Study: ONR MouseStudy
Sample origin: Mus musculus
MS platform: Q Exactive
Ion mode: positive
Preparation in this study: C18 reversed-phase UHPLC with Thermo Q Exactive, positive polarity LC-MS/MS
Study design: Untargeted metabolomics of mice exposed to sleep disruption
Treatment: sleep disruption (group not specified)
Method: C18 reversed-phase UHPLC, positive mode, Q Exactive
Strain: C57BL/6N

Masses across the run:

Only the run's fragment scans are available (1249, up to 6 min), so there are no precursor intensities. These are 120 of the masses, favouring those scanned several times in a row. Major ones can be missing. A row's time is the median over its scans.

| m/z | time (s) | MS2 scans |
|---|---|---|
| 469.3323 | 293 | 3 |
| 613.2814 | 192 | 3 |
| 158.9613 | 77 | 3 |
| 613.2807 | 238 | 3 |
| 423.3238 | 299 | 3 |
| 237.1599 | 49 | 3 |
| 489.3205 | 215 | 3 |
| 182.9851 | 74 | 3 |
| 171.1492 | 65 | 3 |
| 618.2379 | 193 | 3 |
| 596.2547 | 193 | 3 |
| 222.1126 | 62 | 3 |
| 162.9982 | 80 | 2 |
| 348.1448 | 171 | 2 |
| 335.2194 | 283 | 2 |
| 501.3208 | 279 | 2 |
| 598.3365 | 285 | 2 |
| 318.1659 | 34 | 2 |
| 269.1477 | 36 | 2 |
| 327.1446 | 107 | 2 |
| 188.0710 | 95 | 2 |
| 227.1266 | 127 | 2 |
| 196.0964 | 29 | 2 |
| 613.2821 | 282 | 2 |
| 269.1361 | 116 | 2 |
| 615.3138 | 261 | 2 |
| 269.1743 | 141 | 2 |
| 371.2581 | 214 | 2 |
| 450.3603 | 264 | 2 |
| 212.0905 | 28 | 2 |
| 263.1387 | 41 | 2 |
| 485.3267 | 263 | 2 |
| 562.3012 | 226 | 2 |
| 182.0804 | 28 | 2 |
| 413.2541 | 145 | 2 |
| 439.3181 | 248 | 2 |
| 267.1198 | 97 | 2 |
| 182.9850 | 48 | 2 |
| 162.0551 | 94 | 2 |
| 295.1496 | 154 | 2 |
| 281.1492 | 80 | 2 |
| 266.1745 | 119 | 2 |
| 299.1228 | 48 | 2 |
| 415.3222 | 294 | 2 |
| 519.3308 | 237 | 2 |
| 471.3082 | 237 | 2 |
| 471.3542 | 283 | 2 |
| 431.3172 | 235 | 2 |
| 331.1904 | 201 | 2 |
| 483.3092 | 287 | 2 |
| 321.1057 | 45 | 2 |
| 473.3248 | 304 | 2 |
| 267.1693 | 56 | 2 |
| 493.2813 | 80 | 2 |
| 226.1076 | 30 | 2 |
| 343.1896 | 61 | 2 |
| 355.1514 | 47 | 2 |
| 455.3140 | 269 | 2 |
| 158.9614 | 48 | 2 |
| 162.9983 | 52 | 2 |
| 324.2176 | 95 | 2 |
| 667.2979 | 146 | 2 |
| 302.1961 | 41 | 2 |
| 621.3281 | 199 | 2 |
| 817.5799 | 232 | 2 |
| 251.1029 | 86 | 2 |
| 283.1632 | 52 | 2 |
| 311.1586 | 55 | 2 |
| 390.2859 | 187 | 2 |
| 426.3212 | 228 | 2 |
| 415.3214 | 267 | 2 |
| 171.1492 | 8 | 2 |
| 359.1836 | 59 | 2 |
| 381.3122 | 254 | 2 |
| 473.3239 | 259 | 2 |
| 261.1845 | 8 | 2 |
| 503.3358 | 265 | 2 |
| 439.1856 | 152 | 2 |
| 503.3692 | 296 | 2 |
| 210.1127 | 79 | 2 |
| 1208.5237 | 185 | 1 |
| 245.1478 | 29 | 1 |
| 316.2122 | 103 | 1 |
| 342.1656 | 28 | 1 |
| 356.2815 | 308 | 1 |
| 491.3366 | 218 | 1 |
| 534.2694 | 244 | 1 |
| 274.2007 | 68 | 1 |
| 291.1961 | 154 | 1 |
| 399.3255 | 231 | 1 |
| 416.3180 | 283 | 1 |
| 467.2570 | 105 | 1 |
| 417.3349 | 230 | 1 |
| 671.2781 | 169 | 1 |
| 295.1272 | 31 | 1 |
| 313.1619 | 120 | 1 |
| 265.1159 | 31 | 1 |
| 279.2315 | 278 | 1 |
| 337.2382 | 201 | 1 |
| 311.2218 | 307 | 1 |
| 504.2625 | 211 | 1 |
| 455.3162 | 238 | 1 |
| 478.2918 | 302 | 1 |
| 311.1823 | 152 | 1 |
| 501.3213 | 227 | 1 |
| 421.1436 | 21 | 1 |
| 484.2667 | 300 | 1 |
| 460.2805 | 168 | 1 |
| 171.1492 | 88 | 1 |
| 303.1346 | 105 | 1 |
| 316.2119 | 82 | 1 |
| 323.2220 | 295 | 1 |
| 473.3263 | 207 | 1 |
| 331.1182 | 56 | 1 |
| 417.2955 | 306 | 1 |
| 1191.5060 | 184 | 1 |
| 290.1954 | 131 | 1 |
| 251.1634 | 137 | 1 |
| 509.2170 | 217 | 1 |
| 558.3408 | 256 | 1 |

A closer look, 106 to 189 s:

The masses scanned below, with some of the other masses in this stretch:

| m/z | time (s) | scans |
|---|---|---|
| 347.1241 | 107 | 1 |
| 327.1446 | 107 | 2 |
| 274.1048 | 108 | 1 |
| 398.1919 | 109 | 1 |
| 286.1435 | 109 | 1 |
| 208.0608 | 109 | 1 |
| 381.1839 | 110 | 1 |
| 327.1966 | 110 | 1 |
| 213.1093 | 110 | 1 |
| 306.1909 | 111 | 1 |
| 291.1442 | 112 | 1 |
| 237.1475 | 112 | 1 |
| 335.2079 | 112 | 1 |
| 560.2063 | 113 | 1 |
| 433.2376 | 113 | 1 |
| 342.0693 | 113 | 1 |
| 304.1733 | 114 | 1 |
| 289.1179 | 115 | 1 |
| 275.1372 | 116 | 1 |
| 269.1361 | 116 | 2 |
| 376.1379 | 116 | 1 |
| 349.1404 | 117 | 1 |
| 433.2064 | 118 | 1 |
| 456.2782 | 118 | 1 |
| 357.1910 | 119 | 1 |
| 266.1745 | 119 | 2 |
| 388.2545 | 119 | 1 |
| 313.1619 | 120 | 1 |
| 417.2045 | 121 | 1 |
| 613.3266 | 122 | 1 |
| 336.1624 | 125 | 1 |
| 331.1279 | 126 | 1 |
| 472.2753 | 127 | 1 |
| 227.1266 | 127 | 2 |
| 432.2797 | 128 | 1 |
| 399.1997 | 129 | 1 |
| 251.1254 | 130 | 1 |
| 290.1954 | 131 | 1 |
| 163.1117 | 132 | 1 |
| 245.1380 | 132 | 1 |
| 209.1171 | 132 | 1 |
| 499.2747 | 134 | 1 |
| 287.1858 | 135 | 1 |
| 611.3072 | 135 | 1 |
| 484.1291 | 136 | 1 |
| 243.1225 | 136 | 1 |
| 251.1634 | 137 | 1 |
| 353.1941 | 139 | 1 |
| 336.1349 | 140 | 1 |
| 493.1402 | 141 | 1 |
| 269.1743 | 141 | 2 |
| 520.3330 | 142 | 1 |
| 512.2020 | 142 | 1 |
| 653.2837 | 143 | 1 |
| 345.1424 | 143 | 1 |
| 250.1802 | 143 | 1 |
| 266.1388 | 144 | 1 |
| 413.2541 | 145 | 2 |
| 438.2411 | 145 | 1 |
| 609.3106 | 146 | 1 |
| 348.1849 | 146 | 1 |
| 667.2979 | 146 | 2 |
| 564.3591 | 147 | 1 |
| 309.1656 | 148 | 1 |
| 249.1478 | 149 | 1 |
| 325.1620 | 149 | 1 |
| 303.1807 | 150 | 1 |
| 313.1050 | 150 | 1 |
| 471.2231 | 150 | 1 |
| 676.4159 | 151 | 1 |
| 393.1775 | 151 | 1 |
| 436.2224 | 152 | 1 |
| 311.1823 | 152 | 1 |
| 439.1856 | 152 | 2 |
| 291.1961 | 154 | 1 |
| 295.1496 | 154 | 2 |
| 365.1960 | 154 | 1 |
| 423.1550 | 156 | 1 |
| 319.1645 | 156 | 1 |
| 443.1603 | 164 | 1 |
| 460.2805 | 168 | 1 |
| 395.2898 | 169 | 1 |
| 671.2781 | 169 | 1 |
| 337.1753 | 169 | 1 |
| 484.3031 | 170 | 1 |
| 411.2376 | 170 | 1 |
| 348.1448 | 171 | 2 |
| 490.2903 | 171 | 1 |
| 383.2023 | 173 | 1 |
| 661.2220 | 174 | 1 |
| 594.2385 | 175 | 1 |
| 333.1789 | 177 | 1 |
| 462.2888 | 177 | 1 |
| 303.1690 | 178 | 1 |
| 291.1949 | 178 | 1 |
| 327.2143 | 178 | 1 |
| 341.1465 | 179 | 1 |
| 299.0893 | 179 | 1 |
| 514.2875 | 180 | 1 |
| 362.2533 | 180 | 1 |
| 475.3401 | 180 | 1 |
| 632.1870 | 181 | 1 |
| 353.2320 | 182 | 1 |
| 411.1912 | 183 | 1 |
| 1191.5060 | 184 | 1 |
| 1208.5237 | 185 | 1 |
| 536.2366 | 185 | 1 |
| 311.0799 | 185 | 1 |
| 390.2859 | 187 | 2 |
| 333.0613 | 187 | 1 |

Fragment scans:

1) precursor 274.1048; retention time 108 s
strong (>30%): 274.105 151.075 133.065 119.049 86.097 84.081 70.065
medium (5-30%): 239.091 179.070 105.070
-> Likely formula C13H17NO4 ([M+Na]+, ion C13H17NNaO4+). Another ion of the same compound would help confirm this.
Peak assignments: 274.105 C13H17NNaO4+ precursor; 179.070 C10H11O3+ loss of C3H6NNaO; 151.075 C9H11O2+; 133.065 C9H9O+; 119.049 C8H7O+; 105.070 C8H9+; 86.097 C5H12N+; 84.081 C5H10N+; 70.065 C4H8N+

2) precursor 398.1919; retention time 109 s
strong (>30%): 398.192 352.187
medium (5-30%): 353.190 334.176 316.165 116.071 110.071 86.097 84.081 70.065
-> Ion formula probably C18H28N3O7+.
Peak assignments: 398.192 C18H28N3O7+ precursor; 352.187 C17H26N3O5+ loss of CH2O2; 334.176 C17H24N3O4+ loss of CH2O2 + H2O; 316.165 C17H22N3O3+; 116.071 C5H10NO2+; 110.071 C5H8N3+; 86.097 C5H12N+; 84.081 C5H10N+; 70.065 C4H8N+

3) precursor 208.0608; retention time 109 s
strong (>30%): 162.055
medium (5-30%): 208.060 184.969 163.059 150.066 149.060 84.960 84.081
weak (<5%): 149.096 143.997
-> Likely formula C10H9NO4 ([M+H]+, ion C10H10NO4+). A better scan would help confirm this.
Peak assignments: 208.060 C10H10NO4+ precursor; 162.055 C9H8NO2+ loss of CH2O2; 149.060 C9H9O2+ loss of CHNO2

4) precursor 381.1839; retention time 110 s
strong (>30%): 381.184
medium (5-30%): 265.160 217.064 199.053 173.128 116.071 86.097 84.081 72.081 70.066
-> Fragments with one fitting formula: 116.071 C5H10NO2+, 86.097 C5H12N+, 84.081 C5H10N+, 72.081 C4H10N+, 70.066 C4H8N+.

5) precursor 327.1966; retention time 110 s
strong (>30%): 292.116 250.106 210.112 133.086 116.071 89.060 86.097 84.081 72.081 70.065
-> Fragments with one fitting formula: 116.071 C5H10NO2+, 89.060 C4H9O2+, 86.097 C5H12N+, 84.081 C5H10N+, 72.081 C4H10N+, 70.065 C4H8N+.

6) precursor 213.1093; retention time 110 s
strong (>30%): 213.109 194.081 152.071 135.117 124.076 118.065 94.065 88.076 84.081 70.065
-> Fragments with one fitting formula: 118.065 C8H8N+, 94.065 C6H8N+, 88.076 C4H10NO+, 84.081 C5H10N+.

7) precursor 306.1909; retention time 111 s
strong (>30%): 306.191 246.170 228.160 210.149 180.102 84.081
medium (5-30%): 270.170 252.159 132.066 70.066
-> Likely formula C14H27NO6 ([M+H]+, ion C14H28NO6+).
Peak assignments: 306.191 C14H28NO6+ precursor; 270.170 C14H24NO4+ loss of 2 H2O; 252.159 C14H22NO3+ loss of 3 H2O; 246.170 C12H24NO4+ loss of C2H4O2; 228.160 C12H22NO3+ loss of C2H6O3; 210.149 C12H20NO2+; 132.066 C5H10NO3+; 84.081 C5H10N+; 70.066 C4H8N+

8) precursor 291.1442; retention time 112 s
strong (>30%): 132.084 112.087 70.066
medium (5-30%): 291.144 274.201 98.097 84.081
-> Ion formula probably C14H19N4O3+. This spectrum alone may not be enough to confirm it.
Peak assignments: 291.144 C14H19N4O3+ precursor; 112.087 C5H10N3+; 98.097 C6H12N+; 84.081 C5H10N+; 70.066 C4H8N+

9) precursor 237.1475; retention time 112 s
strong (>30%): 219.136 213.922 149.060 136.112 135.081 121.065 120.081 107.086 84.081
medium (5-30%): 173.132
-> Precursor loses CH2O2 + H2O to 173.132. Fragments with one fitting formula: 173.132 C13H17+, 107.086 C8H11+, 84.081 C5H10N+.

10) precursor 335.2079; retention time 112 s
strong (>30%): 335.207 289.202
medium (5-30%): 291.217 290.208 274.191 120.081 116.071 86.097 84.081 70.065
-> Ion formula probably C17H27N4O3+. A better scan would help confirm this.
Peak assignments: 335.207 C17H27N4O3+ precursor; 291.217 C16H27N4O+ loss of CO2; 290.208 C16H26N4O+•; 289.202 C16H25N4O+ loss of CH2O2; 274.191 C16H24N3O+ loss of CH3NO2; 120.081 C8H10N+; 116.071 C5H10NO2+; 86.097 C5H12N+; 84.081 C5H10N+; 70.065 C4H8N+

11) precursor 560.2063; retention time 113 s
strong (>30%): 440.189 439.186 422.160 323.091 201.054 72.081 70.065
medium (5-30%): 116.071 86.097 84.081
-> Fragments with one fitting formula: 116.071 C5H10NO2+, 86.097 C5H12N+, 84.081 C5H10N+, 72.081 C4H10N+, 70.065 C4H8N+.

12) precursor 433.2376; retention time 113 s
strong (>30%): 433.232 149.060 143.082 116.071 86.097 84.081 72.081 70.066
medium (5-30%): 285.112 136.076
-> Fragments with one fitting formula: 116.071 C5H10NO2+, 86.097 C5H12N+, 84.081 C5H10N+, 72.081 C4H10N+, 70.066 C4H8N+.

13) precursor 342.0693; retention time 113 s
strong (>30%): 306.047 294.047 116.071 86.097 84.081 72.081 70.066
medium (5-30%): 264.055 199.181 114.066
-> Precursor loses 2 H2O to 306.047. Fragments with one fitting formula: 116.071 C5H10NO2+, 86.097 C5H12N+, 84.081 C5H10N+, 72.081 C4H10N+, 70.066 C4H8N+.

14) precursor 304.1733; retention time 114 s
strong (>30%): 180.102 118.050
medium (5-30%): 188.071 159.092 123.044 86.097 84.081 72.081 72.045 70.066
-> Fragments with one fitting formula: 86.097 C5H12N+, 84.081 C5H10N+, 72.081 C4H10N+, 72.045 C3H6NO+, 70.066 C4H8N+. Tentative formulas, best first: C14H26NO6+ 0.14.

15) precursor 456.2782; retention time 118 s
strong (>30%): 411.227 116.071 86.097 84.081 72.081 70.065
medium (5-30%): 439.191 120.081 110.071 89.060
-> Fragments with one fitting formula: 120.081 C8H10N+, 116.071 C5H10NO2+, 89.060 C4H9O2+, 86.097 C5H12N+, 84.081 C5H10N+, 72.081 C4H10N+, 70.065 C4H8N+.

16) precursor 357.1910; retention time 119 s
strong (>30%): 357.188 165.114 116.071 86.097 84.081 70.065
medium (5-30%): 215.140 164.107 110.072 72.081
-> Fragments with one fitting formula: 116.071 C5H10NO2+, 86.097 C5H12N+, 84.081 C5H10N+, 72.081 C4H10N+, 70.065 C4H8N+. Tentative formulas, best first: C19H25N4O3+ 0.21.

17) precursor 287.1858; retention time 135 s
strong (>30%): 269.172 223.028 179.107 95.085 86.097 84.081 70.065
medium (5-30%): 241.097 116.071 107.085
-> Fragments with one fitting formula: 107.085 C8H11+, 95.085 C7H11+, 86.097 C5H12N+, 84.081 C5H10N+, 70.065 C4H8N+.

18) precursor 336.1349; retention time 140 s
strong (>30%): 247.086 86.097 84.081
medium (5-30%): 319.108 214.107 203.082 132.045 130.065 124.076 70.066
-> Precursor loses NH3 to 319.108. Fragments with one fitting formula: 130.065 C9H8N+, 86.097 C5H12N+, 84.081 C5H10N+, 70.066 C4H8N+.

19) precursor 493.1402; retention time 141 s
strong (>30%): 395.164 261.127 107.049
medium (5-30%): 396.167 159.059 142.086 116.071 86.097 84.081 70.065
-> Likely formula C19H29N2O9PS ([M+H]+, ion C19H30N2O9PS+). Class: Carboxylic acids and derivatives.
Peak assignments: 395.164 C19H27N2O5S+ loss of H3PO4; 159.059 C6H11N2OS+; 142.086 C7H12NO2+; 116.071 C5H10NO2+; 107.049 C7H7O+; 86.097 C5H12N+; 84.081 C5H10N+; 70.065 C4H8N+
Structure candidates for C19H29N2O9PS [M+H]+, most likely first: CC(C)(COP(=O)(O)O)C(O)C(=O)NCCC(=O)NCCSC(=O)Cc1ccc(O)cc1 (in silico) (0.19); not listed (0.81)

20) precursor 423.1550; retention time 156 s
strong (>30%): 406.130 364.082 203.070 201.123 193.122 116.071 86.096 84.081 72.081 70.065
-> Ion formula probably C23H23N2O6+.
Peak assignments: 406.130 C23H20NO6+ loss of NH3; 364.082 C20H14NO6+ loss of C3H9N; 203.070 C12H11O3+; 193.122 C12H17O2+; 116.071 C5H10NO2+; 86.096 C5H12N+; 84.081 C5H10N+; 72.081 C4H10N+; 70.065 C4H8N+

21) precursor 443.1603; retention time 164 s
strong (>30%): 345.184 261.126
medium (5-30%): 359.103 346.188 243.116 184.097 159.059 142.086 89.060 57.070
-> Likely formula C16H31N2O8PS ([M+H]+, ion C16H32N2O8PS+).
Peak assignments: 359.103 C11H24N2O7PS+ loss of C5H8O; 345.184 C16H29N2O4S+ loss of H3PO4; 184.097 C9H14NO3+; 159.059 C6H11N2OS+; 142.086 C7H12NO2+; 89.060 C4H9O2+; 57.070 C4H9+

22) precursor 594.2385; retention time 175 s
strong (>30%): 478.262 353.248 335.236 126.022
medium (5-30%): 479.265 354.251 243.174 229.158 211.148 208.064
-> Level 3: related to the [M+H]+ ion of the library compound, CC(CCC(=O)NCCS(=O)(=O)O)C1CCC2C3CCC4CC(OS(=O)(=O)O)CCC4(C)C3CC(O)C12C, with +O -H2 (+13.9793 Da). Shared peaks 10, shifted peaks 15. Ion C26H44NO10S2+, neutral C26H43NO10S2. The scaffold is a hypothesis.
Peak assignments: 478.262 C22H40NO10+; 353.248 C24H33O2+; 335.236 C24H31O+; 243.174 C17H23O+; 229.158 C16H21O+; 211.148 C16H19+; 208.064 C7H14NO4S+; 126.022 C2H8NO3S+

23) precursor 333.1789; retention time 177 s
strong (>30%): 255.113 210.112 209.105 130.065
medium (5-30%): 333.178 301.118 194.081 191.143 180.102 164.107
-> Fragments with one fitting formula: 130.065 C9H8N+. Tentative formulas, best first: C18H25N2O4+ 0.09.

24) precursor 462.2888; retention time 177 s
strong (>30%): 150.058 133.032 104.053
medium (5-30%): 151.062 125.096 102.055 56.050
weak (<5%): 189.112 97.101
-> Ion formula probably C23H44NO6S+.
Peak assignments: 189.112 C9H17O4+; 150.058 C5H12NO2S+; 133.032 C5H9O2S+; 125.096 C8H13O+; 104.053 C4H10NS+; 102.055 C4H8NO2+; 97.101 C7H13+; 56.050 C3H6N+

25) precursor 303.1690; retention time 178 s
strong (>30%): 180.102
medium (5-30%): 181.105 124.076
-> Ion formula probably C17H23N2O3+. May be an in-source fragment.
Peak assignments: 180.102 C10H14NO2+; 124.076 C7H10NO+

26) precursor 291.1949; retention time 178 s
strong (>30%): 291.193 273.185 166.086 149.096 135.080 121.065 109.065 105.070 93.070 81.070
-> Precursor loses H2O to 273.185. Fragments with one fitting formula: 105.070 C8H9+, 93.070 C7H9+, 81.070 C6H9+.

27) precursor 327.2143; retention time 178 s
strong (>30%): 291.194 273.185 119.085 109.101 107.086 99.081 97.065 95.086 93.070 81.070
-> Precursor loses 2 H2O to 291.194. Fragments with one fitting formula: 119.085 C9H11+, 109.101 C8H13+, 107.086 C8H11+, 95.086 C7H11+, 93.070 C7H9+, 81.070 C6H9+.

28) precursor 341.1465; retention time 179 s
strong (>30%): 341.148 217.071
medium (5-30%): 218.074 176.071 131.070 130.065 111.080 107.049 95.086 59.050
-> Ion formula probably C17H22N2NaO4+. Another ion of the same compound would help confirm this.
Peak assignments: 341.148 C17H22N2NaO4+ precursor; 217.071 C10H12NNaO3+•; 176.071 C10H10NO2+; 130.065 C9H8N+; 111.080 C7H11O+; 107.049 C7H7O+; 95.086 C7H11+; 59.050 C3H7O+

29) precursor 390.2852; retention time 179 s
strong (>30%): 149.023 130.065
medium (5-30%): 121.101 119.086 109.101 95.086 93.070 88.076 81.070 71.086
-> Ion formula probably C20H40NO6+.
Peak assignments: 149.023 C8H5O3+; 119.086 C9H11+; 109.101 C8H13+; 95.086 C7H11+; 93.070 C7H9+; 81.070 C6H9+; 71.086 C5H11+

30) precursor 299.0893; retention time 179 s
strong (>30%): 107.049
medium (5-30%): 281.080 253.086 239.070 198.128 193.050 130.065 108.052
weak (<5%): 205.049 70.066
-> Likely formula C17H14O5 ([M+H]+, ion C17H15O5+).
Peak assignments: 281.080 C17H13O4+ loss of H2O; 253.086 C16H13O3+ loss of CH2O2; 239.070 C15H11O3+ loss of C2H4O2; 205.049 C11H9O4+ loss of C6H6O; 193.050 C10H9O4+; 107.049 C7H7O+
Structure candidates for C17H14O5 [M+H]+, most likely first: O=C1C=C(c2ccc(O)cc2O)C(Cc2ccc(O)cc2)O1 (0.50); Eutypoid D, O=C1OCC(Cc2ccc(O)cc2)=C1c1cc(O)cc(O)c1 (0.04); O=C(O)C=C1c2ccc(O)cc2OC1Cc1ccc(O)cc1 (0.04); not listed (0.42)

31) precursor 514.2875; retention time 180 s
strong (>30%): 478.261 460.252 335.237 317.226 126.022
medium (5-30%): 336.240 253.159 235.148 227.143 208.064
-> [M+H]+ of C26H43NO7S; best candidate, uncertain: 7-oxo-taurodeoxycholate, CC(CCC(=O)NCCS(=O)(=O)O)C1CCC2C3C(=O)CC4CC(O)CCC4(C)C3CC(O)C12C. Class: Steroids and steroid derivatives.
Peak assignments: 478.261 C26H40NO5S+ loss of 2 H2O; 460.252 C26H38NO4S+ loss of 3 H2O; 335.237 C24H31O+; 317.226 C24H29+; 253.159 C18H21O+; 235.148 C18H19+; 227.143 C16H19O+; 208.064 C7H14NO4S+; 126.022 C2H8NO3S+
Structure candidates for C26H43NO7S [M+H]+, most likely first: 7-oxo-taurodeoxycholate, CC(CCC(=O)NCCS(=O)(=O)O)C1CCC2C3C(=O)CC4CC(O)CCC4(C)C3CC(O)C12C (0.53); not listed (0.47)

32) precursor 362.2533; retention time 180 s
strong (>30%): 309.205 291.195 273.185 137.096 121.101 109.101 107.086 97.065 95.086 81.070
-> Likely formula C18H32O6 ([M+NH4]+, ion C18H36NO6+).
Peak assignments: 309.205 C18H29O4+ loss of 2 H2O + NH3; 291.195 C18H27O3+; 273.185 C18H25O2+; 137.096 C9H13O+; 109.101 C8H13+; 107.086 C8H11+; 97.065 C6H9O+; 95.086 C7H11+; 81.070 C6H9+
Structure candidates for C18H32O6 [M+NH4]+, most likely first: delta10-13-PhytoF, CCC1OC(C(O)C=CC(O)CCCCCCCC(=O)O)CC1O (0.06); delta14-10-PhytoF, CCC(O)C=CC1OC(C(O)CCCCCCCC(=O)O)CC1O (0.06); delta14-9-PhytoF, CCC(O)C=CC(O)C1CC(O)C(CCCCCCCC(=O)O)O1 (0.05); FA 18:2+4O, CCC(O)C1CC(O)C(C=CC(O)CCCCCCCC(=O)O)O1 (0.04); not listed (0.79)

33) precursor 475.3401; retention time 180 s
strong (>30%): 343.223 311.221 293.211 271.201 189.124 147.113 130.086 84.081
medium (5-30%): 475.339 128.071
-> Ion formula probably C24H47N2O7+.
Peak assignments: 475.339 C24H47N2O7+ precursor; 343.223 C17H31N2O5+; 311.221 C18H31O4+; 271.201 C14H27N2O3+; 189.124 C8H17N2O3+; 147.113 C6H15N2O2+; 130.086 C6H12NO2+; 128.071 C6H10NO2+; 84.081 C5H10N+

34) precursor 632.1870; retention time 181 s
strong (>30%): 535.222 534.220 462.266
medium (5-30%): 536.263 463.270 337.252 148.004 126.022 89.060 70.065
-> Fragments with one fitting formula: 89.060 C4H9O2+, 70.065 C4H8N+.

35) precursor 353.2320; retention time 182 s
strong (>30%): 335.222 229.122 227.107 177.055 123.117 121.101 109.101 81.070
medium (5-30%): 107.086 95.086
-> Ion formula C20H33O5+; adduct and structure open.
Peak assignments: 335.222 C20H31O4+ loss of H2O; 177.055 C10H9O3+; 123.117 C9H15+; 109.101 C8H13+; 107.086 C8H11+; 95.086 C7H11+; 81.070 C6H9+

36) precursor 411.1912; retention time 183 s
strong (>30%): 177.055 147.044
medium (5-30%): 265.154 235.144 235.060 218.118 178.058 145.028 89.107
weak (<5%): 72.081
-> Likely COc1cc(C=CC(=O)NCCCCNC(=O)C=Cc2ccc(O)cc2)ccc1O (C23H26N2O5, [M+H]+).
Peak assignments: 265.154 C14H21N2O3+; 235.144 C13H19N2O2+ (*NCCCCNC(=O)C=Cc1ccc(O)cc1); 235.060 C12H11O5+; 218.118 C13H16NO2+ (*CCCCNC(=O)C=Cc1ccc(O)cc1); 177.055 C10H9O3+ feruloyl acylium; 147.044 C9H7O2+ coumaroyl acylium; 145.028 C9H5O2+; 89.107 C4H13N2+; 72.081 C4H10N+
Structure candidates for C23H26N2O5 [M+H]+, most likely first: COc1cc(C=CC(=O)NCCCCNC(=O)C=Cc2ccc(O)cc2)ccc1O (0.71); Coumaroyl feruloylputrescine, COc1cc(C=CC(=O)N(CCCCN)C(=O)C=Cc2ccc(O)cc2)ccc1O (0.04); not listed (0.25)

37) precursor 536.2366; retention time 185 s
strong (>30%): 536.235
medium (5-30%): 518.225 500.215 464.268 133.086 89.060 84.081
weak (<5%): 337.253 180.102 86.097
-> Precursor loses H2O to 518.225, 2 H2O to 500.215. Fragments with one fitting formula: 89.060 C4H9O2+, 86.097 C5H12N+, 84.081 C5H10N+.

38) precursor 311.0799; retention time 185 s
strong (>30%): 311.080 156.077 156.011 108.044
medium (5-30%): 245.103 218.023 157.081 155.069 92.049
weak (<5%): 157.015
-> [M+H]+ of Sulfadimethoxine (C12H14N4O4S); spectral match. COc1cc(NS(=O)(=O)c2ccc(N)cc2)nc(OC)n1 The spectrum does not separate it from Sulfadoxine (COc1ncnc(NS(=O)(=O)c2ccc(N)cc2)c1OC).
Peak assignments: 311.080 C12H15N4O4S+ precursor; 245.103 C12H13N4O2+ loss of H2O2S; 218.023 C6H8N3O4S+ loss of C6H7N; 156.077 C6H10N3O2+; 156.011 C6H6NO2S+; 108.044 C6H6NO+; 92.049 C6H6N+

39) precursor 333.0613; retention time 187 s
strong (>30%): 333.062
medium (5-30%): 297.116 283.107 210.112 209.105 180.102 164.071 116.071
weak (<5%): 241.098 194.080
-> Appears at about the same time as scan 38, and the two masses fit one molecule, C12H14N4O4S, as [M+H]+ there and [M+Na]+ here. [M+Na]+ of C12H14N4O4S; best candidate, uncertain: Sulfadimethoxine, COc1cc(NS(=O)(=O)c2ccc(N)cc2)nc(OC)n1. Another ion of the same compound would help confirm this.
Peak assignments: 333.062 C12H14N4NaO4S+ precursor; 210.112 C9H14N4O2+•; 209.105 C9H13N4O2+; 194.080 C10H12NO3+; 180.102 C10H14NO2+; 164.071 C9H10NO2+; 116.071 C5H10NO2+

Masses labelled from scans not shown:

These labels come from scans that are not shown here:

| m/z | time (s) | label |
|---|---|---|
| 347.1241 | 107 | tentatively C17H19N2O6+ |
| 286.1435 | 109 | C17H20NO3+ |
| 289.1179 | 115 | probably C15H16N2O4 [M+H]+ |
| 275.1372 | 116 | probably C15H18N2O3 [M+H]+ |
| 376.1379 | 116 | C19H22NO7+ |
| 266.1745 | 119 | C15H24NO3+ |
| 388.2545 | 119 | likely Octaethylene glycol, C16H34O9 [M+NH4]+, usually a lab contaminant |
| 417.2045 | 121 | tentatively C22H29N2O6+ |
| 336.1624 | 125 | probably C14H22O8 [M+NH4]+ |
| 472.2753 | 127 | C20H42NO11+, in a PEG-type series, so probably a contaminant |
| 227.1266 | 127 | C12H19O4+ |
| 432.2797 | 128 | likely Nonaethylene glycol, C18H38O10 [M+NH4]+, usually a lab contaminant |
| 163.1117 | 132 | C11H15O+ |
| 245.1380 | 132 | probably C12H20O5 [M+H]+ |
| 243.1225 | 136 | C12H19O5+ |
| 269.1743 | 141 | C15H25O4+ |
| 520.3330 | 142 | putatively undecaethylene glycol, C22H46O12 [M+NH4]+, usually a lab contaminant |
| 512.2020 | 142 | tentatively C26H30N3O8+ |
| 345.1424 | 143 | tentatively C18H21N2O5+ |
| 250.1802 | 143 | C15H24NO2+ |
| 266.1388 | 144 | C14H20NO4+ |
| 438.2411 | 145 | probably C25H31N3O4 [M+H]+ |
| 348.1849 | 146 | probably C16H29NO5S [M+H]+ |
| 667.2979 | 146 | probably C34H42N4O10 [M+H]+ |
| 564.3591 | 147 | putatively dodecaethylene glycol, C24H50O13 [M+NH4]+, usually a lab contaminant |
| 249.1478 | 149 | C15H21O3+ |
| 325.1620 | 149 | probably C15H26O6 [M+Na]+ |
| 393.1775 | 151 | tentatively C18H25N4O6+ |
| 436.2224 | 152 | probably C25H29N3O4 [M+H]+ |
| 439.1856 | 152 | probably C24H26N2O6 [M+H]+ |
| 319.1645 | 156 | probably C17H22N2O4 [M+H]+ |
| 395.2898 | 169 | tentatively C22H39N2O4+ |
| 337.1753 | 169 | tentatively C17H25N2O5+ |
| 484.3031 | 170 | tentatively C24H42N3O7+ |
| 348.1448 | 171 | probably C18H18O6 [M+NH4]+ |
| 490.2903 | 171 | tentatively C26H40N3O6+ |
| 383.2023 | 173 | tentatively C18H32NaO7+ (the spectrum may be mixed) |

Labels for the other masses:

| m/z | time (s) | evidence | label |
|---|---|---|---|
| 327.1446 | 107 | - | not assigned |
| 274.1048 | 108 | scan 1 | probably C13H17NO4 [M+Na]+ |
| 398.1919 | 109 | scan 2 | tentatively C18H28N3O7+ |
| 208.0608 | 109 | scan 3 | probably C10H9NO4 [M+H]+ |
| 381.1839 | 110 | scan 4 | not assigned |
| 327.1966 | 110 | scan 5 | not assigned |
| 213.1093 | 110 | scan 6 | not assigned |
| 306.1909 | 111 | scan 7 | probably C14H27NO6 [M+H]+ |
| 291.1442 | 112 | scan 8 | tentatively C14H19N4O3+ |
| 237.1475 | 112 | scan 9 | not assigned |
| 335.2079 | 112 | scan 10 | tentatively C17H27N4O3+ |
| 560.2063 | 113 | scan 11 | not assigned |
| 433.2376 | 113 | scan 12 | not assigned |
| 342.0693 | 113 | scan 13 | not assigned |
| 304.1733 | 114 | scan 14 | not assigned |
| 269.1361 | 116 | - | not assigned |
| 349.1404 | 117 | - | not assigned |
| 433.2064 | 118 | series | probably a PEG-type polymer or detergent, one of a series with steps of C2H4O |
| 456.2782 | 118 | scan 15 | not assigned |
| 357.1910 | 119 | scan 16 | not assigned |
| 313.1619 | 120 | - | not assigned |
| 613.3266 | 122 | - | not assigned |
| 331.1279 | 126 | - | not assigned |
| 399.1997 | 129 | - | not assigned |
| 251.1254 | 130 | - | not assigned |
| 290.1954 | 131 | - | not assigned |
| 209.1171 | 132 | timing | probably [M+H-2H2O]+ of the molecule that gives 245.1380 (C12H20O5) |
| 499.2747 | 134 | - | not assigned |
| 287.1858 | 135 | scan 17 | not assigned |
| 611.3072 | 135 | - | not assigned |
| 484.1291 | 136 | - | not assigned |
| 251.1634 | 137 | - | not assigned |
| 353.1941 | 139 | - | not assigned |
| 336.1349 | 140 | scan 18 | not assigned |
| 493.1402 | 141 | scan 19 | probably C19H29N2O9PS [M+H]+ |
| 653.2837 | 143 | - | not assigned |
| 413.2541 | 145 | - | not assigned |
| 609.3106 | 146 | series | probably a PEG-type polymer or detergent, one of a series with steps of C2H4O |
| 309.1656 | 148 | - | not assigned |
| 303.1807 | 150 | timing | probably [M+H]+ of the molecule that gives 325.1620 (C15H26O6) |
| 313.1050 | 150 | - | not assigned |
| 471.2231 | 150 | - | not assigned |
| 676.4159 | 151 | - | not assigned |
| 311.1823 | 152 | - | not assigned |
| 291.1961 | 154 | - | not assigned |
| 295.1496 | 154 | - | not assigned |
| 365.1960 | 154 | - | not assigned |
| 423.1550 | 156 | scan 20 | tentatively C23H23N2O6+ |
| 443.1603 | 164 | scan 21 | probably C16H31N2O8PS [M+H]+ |
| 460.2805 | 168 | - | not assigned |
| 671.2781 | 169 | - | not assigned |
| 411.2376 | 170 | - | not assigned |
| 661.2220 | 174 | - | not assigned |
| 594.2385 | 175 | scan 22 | probably C26H43NO10S2 [M+H]+ |
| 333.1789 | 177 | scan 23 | not assigned |
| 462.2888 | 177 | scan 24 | tentatively C23H44NO6S+ |
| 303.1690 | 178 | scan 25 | tentatively C17H23N2O3+ |
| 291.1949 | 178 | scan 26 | not assigned |
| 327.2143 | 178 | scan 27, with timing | probably [M+H-H2O]+ of the molecule that gives 362.2533 (C18H32O6) |
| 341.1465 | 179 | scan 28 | tentatively C17H22N2NaO4+ |
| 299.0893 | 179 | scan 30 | probably C17H14O5 [M+H]+ |
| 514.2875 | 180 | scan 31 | tentatively 7-oxo-taurodeoxycholate, C26H43NO7S [M+H]+ |
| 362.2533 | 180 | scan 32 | probably C18H32O6 [M+NH4]+ |
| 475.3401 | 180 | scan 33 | tentatively C24H47N2O7+ |
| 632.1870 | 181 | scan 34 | not assigned |
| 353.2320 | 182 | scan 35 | C20H33O5+ |
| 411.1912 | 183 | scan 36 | likely COc1cc(C=CC(=O)NCCCCNC(=O)C=Cc2ccc(O)cc2)ccc1O, C23H26N2O5 [M+H]+ |
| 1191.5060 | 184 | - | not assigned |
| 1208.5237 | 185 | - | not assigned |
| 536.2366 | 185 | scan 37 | not assigned |
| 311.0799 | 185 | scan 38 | putatively Sulfadimethoxine or an isomer, C12H14N4O4S [M+H]+, often an added standard |
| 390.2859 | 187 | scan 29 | tentatively C20H40NO6+ |
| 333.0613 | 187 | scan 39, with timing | probably [M+Na]+ of the molecule that gives 311.0799 (putatively Sulfadimethoxine or an isomer), often an added standard |

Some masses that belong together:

- At 132 s, 2 masses probably come from one molecule, C12H20O5: 245.1380 [M+H]+ and 209.1171 [M+H-2H2O]+.
- At 149 s, 2 masses probably come from one molecule, C15H26O6: 325.1620 [M+Na]+ and 303.1807 [M+H]+.
- At 180 s, 2 masses probably come from one molecule, C18H32O6: 362.2533 [M+NH4]+ and 327.2143 [M+H-H2O]+.
- At 185 s, 2 masses probably come from one molecule, putatively Sulfadimethoxine or an isomer (C12H14N4O4S), often an added standard: 311.0799 [M+H]+ and 333.0613 [M+Na]+.